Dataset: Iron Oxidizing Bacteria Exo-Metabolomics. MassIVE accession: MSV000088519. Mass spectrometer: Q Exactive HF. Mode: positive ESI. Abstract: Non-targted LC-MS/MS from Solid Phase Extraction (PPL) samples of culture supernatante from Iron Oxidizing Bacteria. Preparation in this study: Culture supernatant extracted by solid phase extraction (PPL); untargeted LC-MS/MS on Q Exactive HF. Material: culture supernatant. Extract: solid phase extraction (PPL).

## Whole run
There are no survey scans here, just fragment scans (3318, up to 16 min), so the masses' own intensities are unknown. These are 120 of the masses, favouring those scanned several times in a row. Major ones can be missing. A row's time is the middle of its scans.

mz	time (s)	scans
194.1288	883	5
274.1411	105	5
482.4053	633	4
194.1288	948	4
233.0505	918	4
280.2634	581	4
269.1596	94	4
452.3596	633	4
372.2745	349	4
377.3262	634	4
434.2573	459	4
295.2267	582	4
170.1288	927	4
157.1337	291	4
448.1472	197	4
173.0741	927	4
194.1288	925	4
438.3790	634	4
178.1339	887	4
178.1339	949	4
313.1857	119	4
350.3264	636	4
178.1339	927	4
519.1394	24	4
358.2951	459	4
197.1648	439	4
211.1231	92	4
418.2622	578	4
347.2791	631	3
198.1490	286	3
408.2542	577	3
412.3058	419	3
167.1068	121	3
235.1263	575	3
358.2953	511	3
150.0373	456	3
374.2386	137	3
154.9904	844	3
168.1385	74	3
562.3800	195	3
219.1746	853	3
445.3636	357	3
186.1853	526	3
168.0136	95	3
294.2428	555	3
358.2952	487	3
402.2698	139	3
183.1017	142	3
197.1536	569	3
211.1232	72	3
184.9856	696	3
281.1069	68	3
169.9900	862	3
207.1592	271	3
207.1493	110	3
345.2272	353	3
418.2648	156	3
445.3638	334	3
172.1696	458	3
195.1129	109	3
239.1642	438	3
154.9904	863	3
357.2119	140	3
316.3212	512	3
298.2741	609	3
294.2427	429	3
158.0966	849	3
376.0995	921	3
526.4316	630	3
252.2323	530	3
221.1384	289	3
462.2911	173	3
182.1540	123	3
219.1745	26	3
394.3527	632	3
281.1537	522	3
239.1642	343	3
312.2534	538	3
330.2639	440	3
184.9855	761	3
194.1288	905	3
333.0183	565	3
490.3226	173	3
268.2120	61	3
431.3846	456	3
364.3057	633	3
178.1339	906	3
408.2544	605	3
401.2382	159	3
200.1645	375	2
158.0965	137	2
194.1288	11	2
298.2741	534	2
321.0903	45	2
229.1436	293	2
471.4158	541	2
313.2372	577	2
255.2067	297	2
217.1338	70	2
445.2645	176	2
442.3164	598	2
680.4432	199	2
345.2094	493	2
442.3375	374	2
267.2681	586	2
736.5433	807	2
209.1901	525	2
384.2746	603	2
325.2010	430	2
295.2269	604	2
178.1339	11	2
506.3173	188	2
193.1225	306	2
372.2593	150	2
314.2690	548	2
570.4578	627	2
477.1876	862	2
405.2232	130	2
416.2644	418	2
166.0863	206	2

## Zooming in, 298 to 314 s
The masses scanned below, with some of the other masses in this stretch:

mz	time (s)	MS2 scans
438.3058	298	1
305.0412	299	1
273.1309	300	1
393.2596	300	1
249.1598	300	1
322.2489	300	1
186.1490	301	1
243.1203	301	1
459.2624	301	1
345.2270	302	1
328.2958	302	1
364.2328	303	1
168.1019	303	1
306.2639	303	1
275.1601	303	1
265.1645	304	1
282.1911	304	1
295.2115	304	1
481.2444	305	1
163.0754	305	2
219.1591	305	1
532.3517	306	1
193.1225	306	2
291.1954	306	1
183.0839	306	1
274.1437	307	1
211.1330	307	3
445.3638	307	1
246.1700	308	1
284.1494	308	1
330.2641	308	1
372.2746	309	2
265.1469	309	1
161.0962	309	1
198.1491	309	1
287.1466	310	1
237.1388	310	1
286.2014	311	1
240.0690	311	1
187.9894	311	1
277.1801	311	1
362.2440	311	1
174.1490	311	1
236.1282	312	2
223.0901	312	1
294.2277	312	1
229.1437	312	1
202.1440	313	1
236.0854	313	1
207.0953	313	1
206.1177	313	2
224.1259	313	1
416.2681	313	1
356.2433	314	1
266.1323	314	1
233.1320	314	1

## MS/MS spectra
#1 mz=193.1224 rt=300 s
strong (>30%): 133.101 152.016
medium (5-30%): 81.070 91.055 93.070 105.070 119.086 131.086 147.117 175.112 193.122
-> [M+H-H2O]+ of C12H18O3, probably Jasmonic acid, CCC=CCC1C(=O)CCC1CC(=O)O. Estimated probability 0.74.
Peaks: 81.070 C6H9+ | 91.055 C7H7+ | 93.070 C7H9+ | 105.070 C8H9+ loss of C4H8O2 | 119.086 C9H11+ loss of C3H6O2 | 131.086 C10H11+ loss of C2H6O2 | 133.101 C10H13+ loss of C2H4O2 | 147.117 C11H15+ loss of CH2O2 | 175.112 C12H15O+ loss of H2O | 193.122 C12H17O2+ precursor
Ranked candidates for C12H18O3 [M+H-H2O]+: Jasmonic acid, CCC=CCC1C(=O)CCC1CC(=O)O, p=74% | none of these, p=26%

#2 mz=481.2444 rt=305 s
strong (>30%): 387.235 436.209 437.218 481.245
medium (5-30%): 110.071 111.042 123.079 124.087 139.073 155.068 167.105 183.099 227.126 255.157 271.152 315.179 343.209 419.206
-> By mass alone: 124.087 C6H10N3+, 110.071 C5H8N3+.

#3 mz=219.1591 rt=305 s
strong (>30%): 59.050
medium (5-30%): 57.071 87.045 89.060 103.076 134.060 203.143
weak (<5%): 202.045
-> Ion formula C11H23O4+; adduct and structure open. Estimated probability 1.00.
Peaks: 57.071 C4H9+ | 59.050 C3H7O+ | 87.045 C4H7O2+ | 89.060 C4H9O2+ | 103.076 C5H11O2+

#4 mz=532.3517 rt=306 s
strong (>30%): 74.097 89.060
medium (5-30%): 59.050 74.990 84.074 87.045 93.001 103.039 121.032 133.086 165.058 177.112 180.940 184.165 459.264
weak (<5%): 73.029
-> Tentative composition C24H54NO9S+. This spectrum alone may not be enough to confirm it. Estimated probability 0.61.
Peaks: 59.050 C3H7O+ | 73.029 C3H5O2+ | 74.990 C2H3OS+ | 87.045 C4H7O2+ | 89.060 C4H9O2+ | 93.001 C2H5O2S+ | 103.039 C4H7O3+ | 121.032 C4H9O2S+ | 133.086 C6H13O3+ | 165.058 C6H13O3S+ | 177.112 C8H17O4+ | 459.264 C20H43O9S+ loss of C4H11N

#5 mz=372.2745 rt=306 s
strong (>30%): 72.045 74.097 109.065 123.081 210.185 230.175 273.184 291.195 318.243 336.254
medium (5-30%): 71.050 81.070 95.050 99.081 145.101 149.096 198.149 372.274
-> Likely formula C20H37NO5 ([M+H]+, ion C20H38NO5+). Estimated probability 0.89.
Peaks: 71.050 C4H7O+ | 72.045 C3H6NO+ | 74.097 C4H12N+ | 81.070 C6H9+ | 95.050 C6H7O+ | 99.081 C6H11O+ | 109.065 C7H9O+ | 123.081 C8H11O+ | 145.101 C11H13+ | 149.096 C10H13O+ | 198.149 C11H20NO2+ | 210.185 C13H24NO+ | 230.175 C12H24NO3+ | 291.195 C18H27O3+ | 336.254 C20H34NO3+ loss of 2 H2O | 372.274 C20H38NO5+ precursor

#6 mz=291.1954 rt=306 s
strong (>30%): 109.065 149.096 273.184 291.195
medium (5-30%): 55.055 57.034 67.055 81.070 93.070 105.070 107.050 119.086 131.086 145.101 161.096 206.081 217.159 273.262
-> Ion formula C18H27O3+; adduct and structure open. Estimated probability 1.00.
Peaks: 55.055 C4H7+ | 57.034 C3H5O+ | 67.055 C5H7+ | 81.070 C6H9+ | 93.070 C7H9+ | 105.070 C8H9+ | 107.050 C7H7O+ | 109.065 C7H9O+ | 119.086 C9H11+ | 131.086 C10H11+ | 145.101 C11H13+ | 149.096 C10H13O+ | 161.096 C11H13O+ | 217.159 C15H21O+ loss of C3H6O2 | 291.195 C18H27O3+ precursor

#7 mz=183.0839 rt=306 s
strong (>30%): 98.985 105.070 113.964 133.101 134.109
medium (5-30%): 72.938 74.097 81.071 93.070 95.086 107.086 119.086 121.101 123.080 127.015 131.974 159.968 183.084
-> Tentative composition C10H15OS+. Much of the strong signal is not assigned to this ion.

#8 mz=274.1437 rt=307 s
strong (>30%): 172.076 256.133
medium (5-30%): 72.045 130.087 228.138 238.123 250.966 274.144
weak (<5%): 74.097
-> Likely formula C16H19NO3 ([M+H]+, ion C16H20NO3+). Estimated probability 0.77.
Peaks: 72.045 C3H6NO+ | 74.097 C4H12N+ | 130.087 C6H12NO2+ | 172.076 C11H10NO+ | 238.123 C16H16NO+ loss of 2 H2O | 256.133 C16H18NO2+ loss of H2O | 274.144 C16H20NO3+ precursor

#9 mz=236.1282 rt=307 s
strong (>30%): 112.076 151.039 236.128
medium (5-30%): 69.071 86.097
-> Likely formula C13H17NO3 ([M+H]+, ion C13H18NO3+). Estimated probability 1.00. Likely class: Piperidines.
Peaks: 69.071 C5H9+ | 86.097 C5H12N+ | 112.076 C6H10NO+ | 151.039 C8H7O3+ loss of C5H11N | 236.128 C13H18NO3+ precursor
Ranked candidates for C13H17NO3 [M+H]+: (4-hydroxy-3-methoxyphenyl)-piperidin-1-ylmethanone, COc1cc(C(=O)N2CCCCC2)ccc1O (in silico), p=19% | none of these, p=81%

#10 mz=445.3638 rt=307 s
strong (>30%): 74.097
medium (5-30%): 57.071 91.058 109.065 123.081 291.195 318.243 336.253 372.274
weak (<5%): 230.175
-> Formula candidates: C24H49N2O5+ 0.23. By mass alone: 123.081 C8H11O+, 109.065 C7H9O+, 74.097 C4H12N+.

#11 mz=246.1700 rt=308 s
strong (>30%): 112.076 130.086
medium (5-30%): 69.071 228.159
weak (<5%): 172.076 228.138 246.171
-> Ion formula C12H24NO4+; adduct and structure open. Estimated probability 1.00. Likely class: Piperidines.
Peaks: 69.071 C5H9+ | 112.076 C6H10NO+ | 130.086 C6H12NO2+ | 228.159 C12H22NO3+ loss of H2O | 246.171 C12H24NO4+ precursor

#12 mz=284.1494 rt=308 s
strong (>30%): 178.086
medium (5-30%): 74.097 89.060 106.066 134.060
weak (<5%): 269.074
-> Likely formula C14H21NO5 ([M+H]+, ion C14H22NO5+). Estimated probability 0.99. Likely class: Benzene and substituted derivatives.
Peaks: 74.097 C4H12N+ | 89.060 C4H9O2+ | 106.066 C7H8N+ | 134.060 C8H8NO+ | 178.086 C10H12NO2+
Ranked candidates for C14H21NO5 [M+H]+: Cc1ccc(NC(=O)OCCOCCOCCO)cc1 (in silico), p=22% | none of these, p=78%

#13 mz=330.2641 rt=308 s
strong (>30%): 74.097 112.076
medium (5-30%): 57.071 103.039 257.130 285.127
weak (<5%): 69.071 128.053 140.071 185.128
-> Tentative composition C18H36NO4+. Estimated probability 0.88.
Peaks: 57.071 C4H9+ | 69.071 C5H9+ | 74.097 C4H12N+ | 103.039 C4H7O3+ | 112.076 C6H10NO+ | 140.071 C7H10NO2+
Ranked candidates: 3-[2-carboxyethyl(dodecyl)amino]propanoic acid, CCCCCCCCCCCCN(CCC(=O)O)CCC(=O)O as [M+H]+, p=30% | CC(C)CNC(=O)OC(C)(C)CCC(C)COC1CCOCC1 as [M+H]+, p=3% | CCCCCC1OC1CC1OC1CCCCCCCC(=O)O as [M+NH4]+, p=3% | none of these, p=64%

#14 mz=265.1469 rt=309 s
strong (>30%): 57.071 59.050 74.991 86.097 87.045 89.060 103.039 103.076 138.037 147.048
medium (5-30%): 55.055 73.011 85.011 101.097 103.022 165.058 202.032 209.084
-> Mass differences fit C4H8 to 209.084. By mass alone: 103.076 C5H11O2+, 103.039 C4H7O3+, 101.097 C6H13O+, 89.060 C4H9O2+, 87.045 C4H7O2+, 86.097 C5H12N+, 59.050 C3H7O+, 57.071 C4H9+, 55.055 C4H7+. Often a marker: 89.060 (polyethylene glycol unit), 86.097 (leucine or isoleucine immonium); isomers are possible.

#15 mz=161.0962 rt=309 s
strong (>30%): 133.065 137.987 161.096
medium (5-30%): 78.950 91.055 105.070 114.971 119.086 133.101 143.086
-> Ion formula C11H13O+; adduct and structure open. Estimated probability 1.00.
Peaks: 91.055 C7H7+ loss of C4H6O | 105.070 C8H9+ loss of C3H4O | 119.086 C9H11+ loss of C2H2O | 133.065 C9H9O+ loss of C2H4 | 133.101 C10H13+ loss of CO | 143.086 C11H11+ loss of H2O | 161.096 C11H13O+ precursor

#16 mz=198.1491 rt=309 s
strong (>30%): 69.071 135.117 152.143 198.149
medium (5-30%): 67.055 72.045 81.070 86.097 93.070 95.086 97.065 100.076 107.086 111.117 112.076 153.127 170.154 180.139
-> Ion formula C11H20NO2+; adduct and structure open. Estimated probability 1.00.
Peaks: 67.055 C5H7+ | 69.071 C5H9+ | 72.045 C3H6NO+ | 81.070 C6H9+ | 86.097 C5H12N+ | 93.070 C7H9+ | 95.086 C7H11+ | 97.065 C6H9O+ | 100.076 C5H10NO+ loss of C6H10O | 107.086 C8H11+ loss of C3H9NO2 | 111.117 C8H15+ loss of C3H5NO2 | 112.076 C6H10NO+ loss of C5H10O | 135.117 C10H15+ loss of CH5NO2 | 152.143 C10H18N+ loss of CH2O2 | 153.127 C10H17O+ loss of CH3NO | 170.154 C10H20NO+ loss of CO | 180.139 C11H18NO+ loss of H2O | 198.149 C11H20NO2+ precursor

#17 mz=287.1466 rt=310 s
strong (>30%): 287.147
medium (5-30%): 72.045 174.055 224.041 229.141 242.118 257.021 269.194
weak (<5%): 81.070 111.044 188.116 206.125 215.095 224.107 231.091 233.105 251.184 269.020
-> Ion formula C12H24NaO6+; adduct and structure open. This ion alone may not settle the call.

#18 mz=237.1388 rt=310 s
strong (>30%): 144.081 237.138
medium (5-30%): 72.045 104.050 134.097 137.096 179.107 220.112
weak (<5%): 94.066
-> Likely formula C16H16N2 ([M+H]+, ion C16H17N2+). Estimated probability 0.93.
Peaks: 94.066 C6H8N+ | 104.050 C7H6N+ | 134.097 C9H12N+ | 144.081 C10H10N+ loss of C6H7N | 220.112 C16H14N+ loss of NH3 | 237.138 C16H17N2+ precursor

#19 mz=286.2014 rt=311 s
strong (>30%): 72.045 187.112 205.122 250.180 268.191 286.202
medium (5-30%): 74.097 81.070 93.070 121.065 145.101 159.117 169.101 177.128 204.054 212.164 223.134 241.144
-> Ion formula C15H28NO4+; adduct and structure open. Estimated probability 1.00.
Peaks: 72.045 C3H6NO+ | 74.097 C4H12N+ | 81.070 C6H9+ | 93.070 C7H9+ | 121.065 C8H9O+ | 145.101 C11H13+ | 159.117 C12H15+ | 169.101 C13H13+ | 177.128 C12H17O+ | 187.112 C13H15O+ | 205.122 C13H17O2+ | 212.164 C12H22NO2+ loss of C3H6O2 | 223.134 C13H19O3+ | 241.144 C13H21O4+ loss of C2H7N | 268.191 C15H26NO3+ loss of H2O | 286.202 C15H28NO4+ precursor

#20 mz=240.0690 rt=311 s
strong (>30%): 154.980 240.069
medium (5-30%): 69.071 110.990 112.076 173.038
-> Tentatively 5-(piperidine-1-carbonyl)thiophene-2-carboxylic acid, O=C(O)c1ccc(C(=O)N2CCCCC2)s1 (C11H13NO3S, [M+H]+). Estimated probability 0.50. Likely class: Thiophenes.
Peaks: 69.071 C5H9+ | 110.990 C5H3OS+ | 112.076 C6H10NO+ | 240.069 C11H14NO3S+ precursor
Ranked candidates for C11H13NO3S [M+H]+: 5-(piperidine-1-carbonyl)thiophene-2-carboxylic acid, O=C(O)c1ccc(C(=O)N2CCCCC2)s1, p=50% | none of these, p=50%

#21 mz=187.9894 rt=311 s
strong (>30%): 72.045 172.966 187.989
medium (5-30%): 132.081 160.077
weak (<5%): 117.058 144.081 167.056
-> No confident match or formula.

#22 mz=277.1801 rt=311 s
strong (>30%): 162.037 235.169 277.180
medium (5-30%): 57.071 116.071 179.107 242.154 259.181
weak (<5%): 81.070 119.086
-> Ion formula C17H25O3+; adduct and structure open. Estimated probability 1.00.
Peaks: 57.071 C4H9+ | 81.070 C6H9+ | 119.086 C9H11+ | 179.107 C11H15O2+ loss of C6H10O | 235.169 C15H23O2+ loss of C2H2O | 277.180 C17H25O3+ precursor

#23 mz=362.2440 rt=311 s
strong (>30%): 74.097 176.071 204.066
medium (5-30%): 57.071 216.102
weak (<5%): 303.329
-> Level 4: C20H31N3O3 | [M+H]+.
Peaks: 57.071 C4H9+ | 74.097 C4H12N+ | 176.071 C10H10NO2+ | 204.066 C11H10NO3+ | 216.102 C13H14NO2+

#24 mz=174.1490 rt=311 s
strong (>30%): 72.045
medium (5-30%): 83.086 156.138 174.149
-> Likely formula C9H19NO2 ([M+H]+, ion C9H20NO2+). Estimated probability 0.97.
Peaks: 72.045 C3H6NO+ | 83.086 C6H11+ loss of C3H9NO2 | 156.138 C9H18NO+ loss of H2O | 174.149 C9H20NO2+ precursor

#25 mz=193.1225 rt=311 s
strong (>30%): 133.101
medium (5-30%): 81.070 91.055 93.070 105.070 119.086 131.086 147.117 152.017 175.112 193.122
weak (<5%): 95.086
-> Ion formula C12H17O2+; adduct and structure open. Estimated probability 1.00.
Peaks: 81.070 C6H9+ | 91.055 C7H7+ | 93.070 C7H9+ | 95.086 C7H11+ loss of C5H6O2 | 105.070 C8H9+ loss of C4H8O2 | 119.086 C9H11+ loss of C3H6O2 | 131.086 C10H11+ loss of C2H6O2 | 133.101 C10H13+ loss of C2H4O2 | 147.117 C11H15+ loss of CH2O2 | 175.112 C12H15O+ loss of H2O | 193.122 C12H17O2+ precursor

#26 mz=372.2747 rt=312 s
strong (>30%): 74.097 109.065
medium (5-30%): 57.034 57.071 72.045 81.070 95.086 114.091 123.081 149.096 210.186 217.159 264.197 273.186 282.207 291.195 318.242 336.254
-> Likely formula C20H37NO5 ([M+H]+, ion C20H38NO5+). Estimated probability 0.90.
Peaks: 57.034 C3H5O+ | 57.071 C4H9+ | 72.045 C3H6NO+ | 74.097 C4H12N+ | 81.070 C6H9+ | 95.086 C7H11+ | 109.065 C7H9O+ | 114.091 C6H12NO+ | 123.081 C8H11O+ | 149.096 C10H13O+ | 210.186 C13H24NO+ | 273.186 C18H25O2+ | 282.207 C16H28NO3+ loss of C4H10O2 | 336.254 C20H34NO3+ loss of 2 H2O

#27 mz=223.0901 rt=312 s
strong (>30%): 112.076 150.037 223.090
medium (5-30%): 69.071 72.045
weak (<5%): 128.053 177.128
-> Ion formula C11H15N2OS+; adduct and structure open. Estimated probability 0.91.
Peaks: 69.071 C5H9+ | 72.045 C3H6NO+ | 112.076 C6H10NO+ | 128.053 C6H10NS+ loss of C5H5NO | 150.037 C8H8NS+ loss of C3H7NO | 223.090 C11H15N2OS+ precursor

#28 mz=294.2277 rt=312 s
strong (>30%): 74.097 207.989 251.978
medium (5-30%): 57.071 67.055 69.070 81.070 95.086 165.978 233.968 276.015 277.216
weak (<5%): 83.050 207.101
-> By mass alone: 81.070 C6H9+, 74.097 C4H12N+, 69.070 C5H9+, 67.055 C5H7+.

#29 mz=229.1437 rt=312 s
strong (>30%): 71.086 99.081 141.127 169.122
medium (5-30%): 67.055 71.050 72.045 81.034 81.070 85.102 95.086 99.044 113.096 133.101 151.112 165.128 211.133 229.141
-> Ion formula C12H21O4+; adduct and structure open. Estimated probability 0.99.
Peaks: 67.055 C5H7+ | 71.050 C4H7O+ | 71.086 C5H11+ | 81.034 C5H5O+ | 81.070 C6H9+ | 85.102 C6H13+ | 95.086 C7H11+ | 99.044 C5H7O2+ | 99.081 C6H11O+ | 113.096 C7H13O+ | 133.101 C10H13+ | 141.127 C9H17O+ loss of C3H4O3 | 151.112 C10H15O+ loss of C2H6O3 | 165.128 C11H17O+ loss of CH2O2 + H2O | 169.122 C10H17O2+ loss of C2H4O2 | 211.133 C12H19O3+ loss of H2O

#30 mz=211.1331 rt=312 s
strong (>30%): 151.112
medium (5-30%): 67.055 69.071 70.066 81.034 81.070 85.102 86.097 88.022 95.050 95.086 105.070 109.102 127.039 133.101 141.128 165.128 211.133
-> Mass differences fit CH2O2 to 165.128, C2H4O2 to 151.112. By mass alone: 165.128 C11H17O+, 151.112 C10H15O+, 141.128 C9H17O+, 133.101 C10H13+, 127.039 C6H7O3+, 109.102 C8H13+, 105.070 C8H9+, 95.086 C7H11+, 95.050 C6H7O+, 86.097 C5H12N+, 85.102 C6H13+, 81.070 C6H9+, 81.034 C5H5O+, 69.071 C5H9+, 67.055 C5H7+. Often a marker: 86.097 (leucine or isoleucine immonium); isomers are possible.

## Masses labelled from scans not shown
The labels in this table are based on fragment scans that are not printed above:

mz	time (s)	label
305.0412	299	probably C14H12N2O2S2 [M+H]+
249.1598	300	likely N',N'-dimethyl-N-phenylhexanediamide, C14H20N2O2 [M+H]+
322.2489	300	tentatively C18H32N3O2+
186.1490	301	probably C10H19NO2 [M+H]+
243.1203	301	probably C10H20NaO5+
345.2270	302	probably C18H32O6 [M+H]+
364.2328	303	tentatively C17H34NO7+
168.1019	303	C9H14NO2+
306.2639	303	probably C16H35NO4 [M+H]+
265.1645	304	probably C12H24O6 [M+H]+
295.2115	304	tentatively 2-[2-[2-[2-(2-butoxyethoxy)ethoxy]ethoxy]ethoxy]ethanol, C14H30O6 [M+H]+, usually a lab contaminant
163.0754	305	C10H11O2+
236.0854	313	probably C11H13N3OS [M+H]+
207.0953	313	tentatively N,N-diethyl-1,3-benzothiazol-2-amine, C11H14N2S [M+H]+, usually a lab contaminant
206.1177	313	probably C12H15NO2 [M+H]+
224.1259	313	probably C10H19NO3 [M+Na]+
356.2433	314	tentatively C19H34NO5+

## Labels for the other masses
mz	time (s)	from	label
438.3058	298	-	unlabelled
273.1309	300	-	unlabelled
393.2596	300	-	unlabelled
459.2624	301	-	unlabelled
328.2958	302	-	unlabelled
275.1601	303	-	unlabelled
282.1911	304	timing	probably [M+NH4]+ of the molecule that gives 265.1645 (C12H24O6)
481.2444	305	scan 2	unlabelled
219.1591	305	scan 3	C11H23O4+
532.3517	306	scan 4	tentatively C24H54NO9S+
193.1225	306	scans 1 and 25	likely Jasmonic acid, C12H18O3 [M+H-H2O]+
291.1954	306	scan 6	C18H27O3+
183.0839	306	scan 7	tentatively C10H15OS+ (the spectrum may be mixed)
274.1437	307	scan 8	probably C16H19NO3 [M+H]+
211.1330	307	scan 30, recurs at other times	unlabelled (perhaps background, or a peak's tail)
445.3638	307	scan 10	unlabelled
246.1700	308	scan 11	C12H24NO4+
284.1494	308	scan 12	probably C14H21NO5 [M+H]+
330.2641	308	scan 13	tentatively C18H36NO4+
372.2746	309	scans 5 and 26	probably C20H37NO5 [M+H]+
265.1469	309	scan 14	unlabelled
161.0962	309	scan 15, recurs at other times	C11H13O+ (perhaps background, or a peak's tail)
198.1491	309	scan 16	C11H20NO2+
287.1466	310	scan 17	probably C12H24NaO6+
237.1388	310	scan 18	probably C16H16N2 [M+H]+
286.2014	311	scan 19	C15H28NO4+
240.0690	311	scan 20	tentatively 5-(piperidine-1-carbonyl)thiophene-2-carboxylic acid, C11H13NO3S [M+H]+
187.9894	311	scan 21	unlabelled
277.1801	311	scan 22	C17H25O3+
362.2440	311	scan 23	probably C20H31N3O3 [M+H]+
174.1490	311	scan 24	probably C9H19NO2 [M+H]+
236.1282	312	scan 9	probably C13H17NO3 [M+H]+
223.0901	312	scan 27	C11H15N2OS+
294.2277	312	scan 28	unlabelled
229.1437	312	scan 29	C12H21O4+
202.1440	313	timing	probably [M+H]+ of the molecule that gives 224.1259 (C10H19NO3)
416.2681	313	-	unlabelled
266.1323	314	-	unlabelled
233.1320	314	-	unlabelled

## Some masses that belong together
- At 304 s, 2 masses probably come from one molecule, C12H24O6: 265.1645 [M+H]+ and 282.1911 [M+NH4]+.
- At 313 s, 2 masses probably come from one molecule, C10H19NO3: 224.1259 [M+Na]+ and 202.1440 [M+H]+.